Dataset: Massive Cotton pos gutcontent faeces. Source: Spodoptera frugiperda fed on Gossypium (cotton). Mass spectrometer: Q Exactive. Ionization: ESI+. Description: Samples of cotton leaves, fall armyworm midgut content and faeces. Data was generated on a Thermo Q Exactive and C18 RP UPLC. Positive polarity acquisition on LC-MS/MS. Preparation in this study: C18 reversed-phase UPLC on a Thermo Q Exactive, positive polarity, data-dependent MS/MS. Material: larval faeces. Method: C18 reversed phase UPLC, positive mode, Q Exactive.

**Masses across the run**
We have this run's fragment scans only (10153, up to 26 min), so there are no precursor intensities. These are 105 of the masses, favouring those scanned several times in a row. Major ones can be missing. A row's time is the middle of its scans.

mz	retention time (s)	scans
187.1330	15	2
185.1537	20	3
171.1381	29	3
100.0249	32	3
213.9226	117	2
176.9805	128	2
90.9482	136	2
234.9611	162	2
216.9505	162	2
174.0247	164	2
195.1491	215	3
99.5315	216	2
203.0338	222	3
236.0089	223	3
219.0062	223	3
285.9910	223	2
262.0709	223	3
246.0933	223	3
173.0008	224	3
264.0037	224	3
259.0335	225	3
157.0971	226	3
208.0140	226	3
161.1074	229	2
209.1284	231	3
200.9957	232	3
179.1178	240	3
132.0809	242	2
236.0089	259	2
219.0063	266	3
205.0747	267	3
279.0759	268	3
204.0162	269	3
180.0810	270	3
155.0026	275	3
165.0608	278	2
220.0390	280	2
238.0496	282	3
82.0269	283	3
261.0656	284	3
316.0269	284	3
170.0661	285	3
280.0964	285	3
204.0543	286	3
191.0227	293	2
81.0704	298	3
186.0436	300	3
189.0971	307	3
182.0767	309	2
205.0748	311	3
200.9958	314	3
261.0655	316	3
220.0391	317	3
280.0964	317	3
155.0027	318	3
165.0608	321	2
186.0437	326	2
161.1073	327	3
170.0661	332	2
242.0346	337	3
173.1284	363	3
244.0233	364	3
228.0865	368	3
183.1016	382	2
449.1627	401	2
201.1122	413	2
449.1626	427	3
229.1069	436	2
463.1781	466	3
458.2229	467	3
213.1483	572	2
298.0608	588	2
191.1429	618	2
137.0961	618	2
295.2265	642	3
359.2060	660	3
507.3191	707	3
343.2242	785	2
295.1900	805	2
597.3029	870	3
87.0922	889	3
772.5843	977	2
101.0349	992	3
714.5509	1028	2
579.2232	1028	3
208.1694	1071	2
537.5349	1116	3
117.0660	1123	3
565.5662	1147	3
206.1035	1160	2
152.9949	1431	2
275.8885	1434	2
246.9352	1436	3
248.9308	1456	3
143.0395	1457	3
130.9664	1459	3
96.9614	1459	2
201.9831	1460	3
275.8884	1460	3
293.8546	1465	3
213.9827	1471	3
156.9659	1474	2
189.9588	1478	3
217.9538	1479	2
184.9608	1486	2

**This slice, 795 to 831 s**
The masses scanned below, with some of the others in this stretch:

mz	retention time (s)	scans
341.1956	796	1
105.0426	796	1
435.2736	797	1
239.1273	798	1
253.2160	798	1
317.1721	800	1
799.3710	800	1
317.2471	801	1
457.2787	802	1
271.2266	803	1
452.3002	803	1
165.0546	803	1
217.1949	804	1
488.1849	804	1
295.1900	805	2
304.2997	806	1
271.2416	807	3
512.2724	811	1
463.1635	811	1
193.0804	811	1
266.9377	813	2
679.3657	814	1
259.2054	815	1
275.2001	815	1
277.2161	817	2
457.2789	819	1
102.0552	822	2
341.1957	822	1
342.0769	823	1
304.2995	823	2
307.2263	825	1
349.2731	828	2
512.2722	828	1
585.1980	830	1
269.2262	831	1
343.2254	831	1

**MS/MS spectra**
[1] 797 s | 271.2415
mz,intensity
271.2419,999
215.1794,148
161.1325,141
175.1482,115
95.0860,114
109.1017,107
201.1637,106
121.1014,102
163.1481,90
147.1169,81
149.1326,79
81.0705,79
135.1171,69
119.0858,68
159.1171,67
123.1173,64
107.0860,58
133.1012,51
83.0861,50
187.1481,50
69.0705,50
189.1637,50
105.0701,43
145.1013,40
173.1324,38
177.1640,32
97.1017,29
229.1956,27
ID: The ion is C20H31+.
Assigned peaks: 271.2419 C20H31+ (precursor); 229.1956 C17H25+; 215.1794 C16H23+; 201.1637 C15H21+; 189.1637 C14H21+; 187.1481 C14H19+; 177.1640 C13H21+; 175.1482 C13H19+; 173.1324 C13H17+; 163.1481 C12H19+; 161.1325 C12H17+; 159.1171 C12H15+; 149.1326 C11H17+; 147.1169 C11H15+; 145.1013 C11H13+; 135.1171 C10H15+; 133.1012 C10H13+; 123.1173 C9H15+; 121.1014 C9H13+; 119.0858 C9H11+; 109.1017 C8H13+; 107.0860 C8H11+; 105.0701 C8H9+; 97.1017 C7H13+; 95.0860 C7H11+; 83.0861 C6H11+; 81.0705 C6H9+; 69.0705 C5H9+

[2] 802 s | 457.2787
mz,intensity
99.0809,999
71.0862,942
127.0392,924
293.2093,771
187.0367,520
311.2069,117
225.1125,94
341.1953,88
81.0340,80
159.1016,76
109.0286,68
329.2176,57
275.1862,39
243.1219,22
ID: Tentative composition C24H41O8+.
Assigned peaks: 311.2069 C14H31O7+; 225.1125 C12H17O4+; 159.1016 C8H15O3+; 127.0392 C6H7O3+; 109.0286 C6H5O2+; 99.0809 C6H11O+; 81.0340 C5H5O+; 71.0862 C5H11+

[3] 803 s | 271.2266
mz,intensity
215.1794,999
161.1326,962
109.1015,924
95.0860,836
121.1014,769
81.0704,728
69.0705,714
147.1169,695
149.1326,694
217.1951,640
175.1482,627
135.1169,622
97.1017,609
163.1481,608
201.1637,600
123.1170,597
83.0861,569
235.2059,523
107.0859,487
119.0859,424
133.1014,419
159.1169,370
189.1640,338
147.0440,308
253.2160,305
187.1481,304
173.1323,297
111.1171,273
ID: The ion is C16H31O3+.
Assigned peaks: 253.2160 C16H29O2+; 235.2059 C16H27O+; 217.1951 C16H25+; 201.1637 C15H21+; 189.1640 C14H21+; 187.1481 C14H19+; 175.1482 C13H19+; 173.1323 C13H17+; 149.1326 C11H17+; 147.1169 C11H15+; 135.1169 C10H15+; 133.1014 C10H13+; 123.1170 C9H15+; 121.1014 C9H13+; 119.0859 C9H11+; 111.1171 C8H15+; 109.1015 C8H13+; 107.0859 C8H11+; 97.1017 C7H13+; 95.0860 C7H11+; 83.0861 C6H11+; 81.0704 C6H9+; 69.0705 C5H9+

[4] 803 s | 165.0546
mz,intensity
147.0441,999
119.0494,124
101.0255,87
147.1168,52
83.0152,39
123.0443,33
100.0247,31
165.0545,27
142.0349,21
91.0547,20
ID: The ion is C9H9O3+.
Assigned peaks: 165.0545 C9H9O3+ (precursor); 147.0441 C9H7O2+; 119.0494 C8H7O+

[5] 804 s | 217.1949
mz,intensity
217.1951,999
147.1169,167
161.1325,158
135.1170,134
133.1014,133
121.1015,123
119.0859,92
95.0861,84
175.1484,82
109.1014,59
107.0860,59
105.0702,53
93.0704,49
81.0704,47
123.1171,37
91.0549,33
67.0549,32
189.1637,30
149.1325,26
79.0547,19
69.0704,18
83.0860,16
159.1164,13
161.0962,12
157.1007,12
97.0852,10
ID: The ion is C16H25+.
Assigned peaks: 217.1951 C16H25+ (precursor); 189.1637 C14H21+; 175.1484 C13H19+; 161.1325 C12H17+; 159.1164 C12H15+; 149.1325 C11H17+; 147.1169 C11H15+; 135.1170 C10H15+; 133.1014 C10H13+; 123.1171 C9H15+; 121.1015 C9H13+; 119.0859 C9H11+; 109.1014 C8H13+; 107.0860 C8H11+; 105.0702 C8H9+; 95.0861 C7H11+; 93.0704 C7H9+; 91.0549 C7H7+; 83.0860 C6H11+; 81.0704 C6H9+; 79.0547 C6H7+; 69.0704 C5H9+; 67.0549 C5H7+

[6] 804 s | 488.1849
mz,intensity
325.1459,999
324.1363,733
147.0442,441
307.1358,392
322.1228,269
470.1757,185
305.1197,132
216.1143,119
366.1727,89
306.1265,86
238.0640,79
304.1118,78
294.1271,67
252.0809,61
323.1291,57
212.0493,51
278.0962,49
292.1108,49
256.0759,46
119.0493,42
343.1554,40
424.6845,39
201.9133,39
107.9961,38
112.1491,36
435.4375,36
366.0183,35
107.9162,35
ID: Ranked ion formulas (unconfirmed): C24H30N3O6S+ 0.18. Precursor loses H2O to 470.1757.

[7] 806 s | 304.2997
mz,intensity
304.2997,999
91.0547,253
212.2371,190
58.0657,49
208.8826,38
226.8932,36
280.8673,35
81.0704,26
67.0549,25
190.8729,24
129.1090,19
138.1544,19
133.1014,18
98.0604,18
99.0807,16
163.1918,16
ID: Benzododecinium, CCCCCCCCCCCC[N+](C)(C)Cc1ccccc1 or a close isomer (C21H38N, [M]+).
Assigned peaks: 304.2997 C21H38N+ (precursor); 212.2371 C14H30N+; 133.1014 C10H13+; 91.0547 C7H7+; 81.0704 C6H9+; 67.0549 C5H7+; 58.0657 C3H8N+

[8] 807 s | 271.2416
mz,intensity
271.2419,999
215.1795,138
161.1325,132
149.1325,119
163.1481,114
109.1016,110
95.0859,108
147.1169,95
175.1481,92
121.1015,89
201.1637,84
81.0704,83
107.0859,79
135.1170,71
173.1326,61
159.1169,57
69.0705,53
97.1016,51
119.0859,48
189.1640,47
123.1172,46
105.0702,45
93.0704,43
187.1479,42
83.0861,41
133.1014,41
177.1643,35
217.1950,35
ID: The ion is C20H31+.
Assigned peaks: 271.2419 C20H31+ (precursor); 217.1950 C16H25+; 215.1795 C16H23+; 201.1637 C15H21+; 189.1640 C14H21+; 187.1479 C14H19+; 177.1643 C13H21+; 175.1481 C13H19+; 173.1326 C13H17+; 163.1481 C12H19+; 161.1325 C12H17+; 159.1169 C12H15+; 149.1325 C11H17+; 147.1169 C11H15+; 135.1170 C10H15+; 133.1014 C10H13+; 123.1172 C9H15+; 121.1015 C9H13+; 119.0859 C9H11+; 109.1016 C8H13+; 107.0859 C8H11+; 105.0702 C8H9+; 97.1016 C7H13+; 95.0859 C7H11+; 93.0704 C7H9+; 83.0861 C6H11+; 81.0704 C6H9+; 69.0705 C5H9+

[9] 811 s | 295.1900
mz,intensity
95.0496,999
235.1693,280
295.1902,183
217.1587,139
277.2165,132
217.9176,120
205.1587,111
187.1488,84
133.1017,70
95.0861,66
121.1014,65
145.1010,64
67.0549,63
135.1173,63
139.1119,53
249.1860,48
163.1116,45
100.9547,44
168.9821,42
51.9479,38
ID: The ion is C17H27O4+.
Assigned peaks: 295.1902 C17H27O4+ (precursor); 249.1860 C16H25O2+; 235.1693 C15H23O2+; 217.1587 C15H21O+; 205.1587 C14H21O+; 187.1488 C14H19+; 163.1116 C11H15O+; 145.1010 C11H13+; 139.1119 C9H15O+; 135.1173 C10H15+; 133.1017 C10H13+; 121.1014 C9H13+; 95.0861 C7H11+; 95.0496 C6H7O+; 67.0549 C5H7+

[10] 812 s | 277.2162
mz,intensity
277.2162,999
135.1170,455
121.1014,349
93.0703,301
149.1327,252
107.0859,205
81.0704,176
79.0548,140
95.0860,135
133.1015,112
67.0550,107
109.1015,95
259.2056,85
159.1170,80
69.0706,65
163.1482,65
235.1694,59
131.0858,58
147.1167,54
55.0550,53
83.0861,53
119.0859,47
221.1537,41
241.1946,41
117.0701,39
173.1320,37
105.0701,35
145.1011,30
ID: The ion is C18H29O2+.
Assigned peaks: 277.2162 C18H29O2+ (precursor); 259.2056 C18H27O+; 235.1694 C15H23O2+; 221.1537 C14H21O2+; 173.1320 C13H17+; 163.1482 C12H19+; 159.1170 C12H15+; 149.1327 C11H17+; 147.1167 C11H15+; 145.1011 C11H13+; 135.1170 C10H15+; 133.1015 C10H13+; 131.0858 C10H11+; 121.1014 C9H13+; 119.0859 C9H11+; 117.0701 C9H9+; 109.1015 C8H13+; 107.0859 C8H11+; 105.0701 C8H9+; 95.0860 C7H11+; 93.0703 C7H9+; 83.0861 C6H11+; 81.0704 C6H9+; 79.0548 C6H7+; 69.0706 C5H9+; 67.0550 C5H7+; 55.0550 C4H7+

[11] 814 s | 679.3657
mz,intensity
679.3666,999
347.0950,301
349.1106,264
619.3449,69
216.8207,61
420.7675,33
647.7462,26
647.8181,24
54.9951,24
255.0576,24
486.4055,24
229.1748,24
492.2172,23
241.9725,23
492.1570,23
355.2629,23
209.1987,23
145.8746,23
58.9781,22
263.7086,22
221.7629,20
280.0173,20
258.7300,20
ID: Tentative composition C34H56NaO12+.
Assigned peaks: 679.3666 C34H56NaO12+ (precursor); 619.3449 C32H52NaO10+; 355.2629 C22H36NaO2+; 349.1106 C12H22NaO10+; 347.0950 C12H20NaO10+

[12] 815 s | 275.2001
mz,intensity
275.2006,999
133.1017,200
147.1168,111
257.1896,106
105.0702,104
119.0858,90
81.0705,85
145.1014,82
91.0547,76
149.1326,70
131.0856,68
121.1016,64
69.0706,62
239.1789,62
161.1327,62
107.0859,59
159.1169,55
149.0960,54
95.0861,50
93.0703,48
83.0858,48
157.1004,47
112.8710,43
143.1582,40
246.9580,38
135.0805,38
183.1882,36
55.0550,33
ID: The ion is C18H27O2+. Likely class: Fatty Acyls.
Assigned peaks: 275.2006 C18H27O2+ (precursor); 161.1327 C12H17+; 159.1169 C12H15+; 149.1326 C11H17+; 149.0960 C10H13O+; 147.1168 C11H15+; 145.1014 C11H13+; 135.0805 C9H11O+; 133.1017 C10H13+; 131.0856 C10H11+; 121.1016 C9H13+; 119.0858 C9H11+; 107.0859 C8H11+; 105.0702 C8H9+; 95.0861 C7H11+; 93.0703 C7H9+; 91.0547 C7H7+; 83.0858 C6H11+; 81.0705 C6H9+; 69.0706 C5H9+; 55.0550 C4H7+

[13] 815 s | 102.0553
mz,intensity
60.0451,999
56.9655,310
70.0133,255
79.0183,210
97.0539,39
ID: The ion is C4H8NO2+.
Assigned peaks: 60.0451 C2H6NO+

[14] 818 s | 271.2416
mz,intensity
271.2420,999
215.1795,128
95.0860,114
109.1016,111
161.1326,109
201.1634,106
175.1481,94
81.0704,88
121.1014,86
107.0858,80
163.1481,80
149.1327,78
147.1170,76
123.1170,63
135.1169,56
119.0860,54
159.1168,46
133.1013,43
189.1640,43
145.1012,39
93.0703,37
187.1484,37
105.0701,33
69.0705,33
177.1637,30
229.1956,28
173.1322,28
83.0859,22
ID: The ion is C20H31+.
Assigned peaks: 271.2420 C20H31+ (precursor); 229.1956 C17H25+; 215.1795 C16H23+; 201.1634 C15H21+; 189.1640 C14H21+; 187.1484 C14H19+; 177.1637 C13H21+; 175.1481 C13H19+; 173.1322 C13H17+; 163.1481 C12H19+; 161.1326 C12H17+; 159.1168 C12H15+; 149.1327 C11H17+; 147.1170 C11H15+; 145.1012 C11H13+; 135.1169 C10H15+; 133.1013 C10H13+; 123.1170 C9H15+; 121.1014 C9H13+; 119.0860 C9H11+; 109.1016 C8H13+; 107.0858 C8H11+; 105.0701 C8H9+; 95.0860 C7H11+; 93.0703 C7H9+; 83.0859 C6H11+; 81.0704 C6H9+; 69.0705 C5H9+

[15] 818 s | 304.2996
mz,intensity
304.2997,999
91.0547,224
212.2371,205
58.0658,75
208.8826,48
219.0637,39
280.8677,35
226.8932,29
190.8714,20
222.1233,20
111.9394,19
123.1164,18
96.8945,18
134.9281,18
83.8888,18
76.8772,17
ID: Benzododecinium, CCCCCCCCCCCC[N+](C)(C)Cc1ccccc1 or a close isomer (C21H38N, [M]+).
Assigned peaks: 304.2997 C21H38N+ (precursor); 212.2371 C14H30N+; 123.1164 C9H15+; 91.0547 C7H7+; 58.0658 C3H8N+

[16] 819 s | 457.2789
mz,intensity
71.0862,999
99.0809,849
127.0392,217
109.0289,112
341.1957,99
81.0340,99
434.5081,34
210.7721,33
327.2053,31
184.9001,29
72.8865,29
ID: The ion is C24H41O8+.
Assigned peaks: 341.1957 C18H29O6+; 127.0392 C6H7O3+; 109.0289 C6H5O2+; 99.0809 C6H11O+; 81.0340 C5H5O+; 71.0862 C5H11+

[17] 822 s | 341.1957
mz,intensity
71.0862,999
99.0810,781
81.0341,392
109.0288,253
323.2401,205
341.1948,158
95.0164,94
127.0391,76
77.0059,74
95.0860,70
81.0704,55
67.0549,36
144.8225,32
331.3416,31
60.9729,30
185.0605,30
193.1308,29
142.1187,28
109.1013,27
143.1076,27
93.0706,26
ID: Ranked ion formulas (unconfirmed): C18H29O6+ 0.78. If C18H29O6+: assigned ions: 127.0391 C6H7O3+, 109.0288 C6H5O2+, 99.0810 C6H11O+, 95.0860 C7H11+, 81.0704 C6H9+, 81.0341 C5H5O+, 71.0862 C5H11+.

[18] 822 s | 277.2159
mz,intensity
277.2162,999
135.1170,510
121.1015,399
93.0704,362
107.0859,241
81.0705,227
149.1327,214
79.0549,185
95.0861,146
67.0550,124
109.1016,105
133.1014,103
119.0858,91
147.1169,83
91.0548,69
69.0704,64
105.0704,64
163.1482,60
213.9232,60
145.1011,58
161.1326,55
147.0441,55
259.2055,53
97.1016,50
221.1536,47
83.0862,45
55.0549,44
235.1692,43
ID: The ion is C18H29O2+.
Assigned peaks: 277.2162 C18H29O2+ (precursor); 259.2055 C18H27O+; 235.1692 C15H23O2+; 221.1536 C14H21O2+; 163.1482 C12H19+; 161.1326 C12H17+; 149.1327 C11H17+; 147.1169 C11H15+; 145.1011 C11H13+; 135.1170 C10H15+; 133.1014 C10H13+; 121.1015 C9H13+; 119.0858 C9H11+; 109.1016 C8H13+; 107.0859 C8H11+; 105.0704 C8H9+; 97.1016 C7H13+; 95.0861 C7H11+; 93.0704 C7H9+; 91.0548 C7H7+; 83.0862 C6H11+; 81.0705 C6H9+; 79.0549 C6H7+; 69.0704 C5H9+; 67.0550 C5H7+; 55.0549 C4H7+

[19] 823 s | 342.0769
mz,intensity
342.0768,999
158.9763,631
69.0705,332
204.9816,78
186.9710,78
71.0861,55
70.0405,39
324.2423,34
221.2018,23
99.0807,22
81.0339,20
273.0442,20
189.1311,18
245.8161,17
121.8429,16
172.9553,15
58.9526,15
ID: [M+H]+ of Propiconazole (C15H17Cl2N3O2); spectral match. CCCC1COC(Cn2cncn2)(c2ccc(Cl)cc2Cl)O1.
Assigned peaks: 342.0768 C15H18Cl2N3O2+ (precursor); 273.0442 C13H15Cl2O2+ (*CC1(c2ccc(Cl)cc2Cl)OCC(CCC)O1); 204.9816 C8H7Cl2O2+; 186.9710 C8H5Cl2O+; 172.9553 C7H3Cl2O+; 158.9763 C7H5Cl2+; 69.0705 C5H9+

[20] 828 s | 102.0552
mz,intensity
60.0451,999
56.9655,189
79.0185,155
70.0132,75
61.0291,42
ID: The ion is C4H8NO2+.
Assigned peaks: 61.0291 C2H5O2+; 60.0451 C2H6NO+

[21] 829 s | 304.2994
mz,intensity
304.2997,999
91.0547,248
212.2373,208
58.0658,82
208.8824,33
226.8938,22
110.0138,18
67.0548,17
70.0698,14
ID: Benzododecinium, CCCCCCCCCCCC[N+](C)(C)Cc1ccccc1 or a close isomer (C21H38N, [M]+).
Assigned peaks: 304.2997 C21H38N+ (precursor); 212.2373 C14H30N+; 91.0547 C7H7+; 67.0548 C5H7+; 58.0658 C3H8N+

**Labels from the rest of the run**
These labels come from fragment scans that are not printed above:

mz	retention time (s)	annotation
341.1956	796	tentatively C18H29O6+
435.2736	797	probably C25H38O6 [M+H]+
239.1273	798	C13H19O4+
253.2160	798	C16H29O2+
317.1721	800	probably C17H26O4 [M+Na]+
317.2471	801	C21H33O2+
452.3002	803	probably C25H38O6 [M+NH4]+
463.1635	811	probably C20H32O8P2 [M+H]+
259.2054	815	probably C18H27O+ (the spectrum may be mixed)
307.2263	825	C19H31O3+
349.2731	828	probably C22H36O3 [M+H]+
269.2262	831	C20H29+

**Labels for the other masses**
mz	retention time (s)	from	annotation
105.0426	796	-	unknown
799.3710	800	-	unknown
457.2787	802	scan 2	tentatively C24H41O8+
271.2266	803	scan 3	C16H31O3+
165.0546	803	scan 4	C9H9O3+
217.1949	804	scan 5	C16H25+
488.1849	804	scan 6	unknown
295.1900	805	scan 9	C17H27O4+
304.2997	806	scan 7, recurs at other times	Benzododecinium or an isomer, C21H38N [M]+, usually a lab contaminant (perhaps background, or a peak's tail)
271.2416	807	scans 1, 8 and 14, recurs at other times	C20H31+ (perhaps background, or a peak's tail)
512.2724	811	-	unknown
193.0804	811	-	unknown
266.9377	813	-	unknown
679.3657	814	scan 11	tentatively C34H56NaO12+
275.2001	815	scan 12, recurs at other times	C18H27O2+ (perhaps background, or a peak's tail)
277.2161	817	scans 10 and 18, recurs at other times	C18H29O2+ (perhaps background, or a peak's tail)
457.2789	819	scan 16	C24H41O8+
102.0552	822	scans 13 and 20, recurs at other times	C4H8NO2+ (perhaps background, or a peak's tail)
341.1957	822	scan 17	unknown
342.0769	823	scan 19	putatively Propiconazole, C15H17Cl2N3O2 [M+H]+
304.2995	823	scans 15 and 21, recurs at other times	Benzododecinium or an isomer, C21H38N [M]+, usually a lab contaminant (perhaps background, or a peak's tail)
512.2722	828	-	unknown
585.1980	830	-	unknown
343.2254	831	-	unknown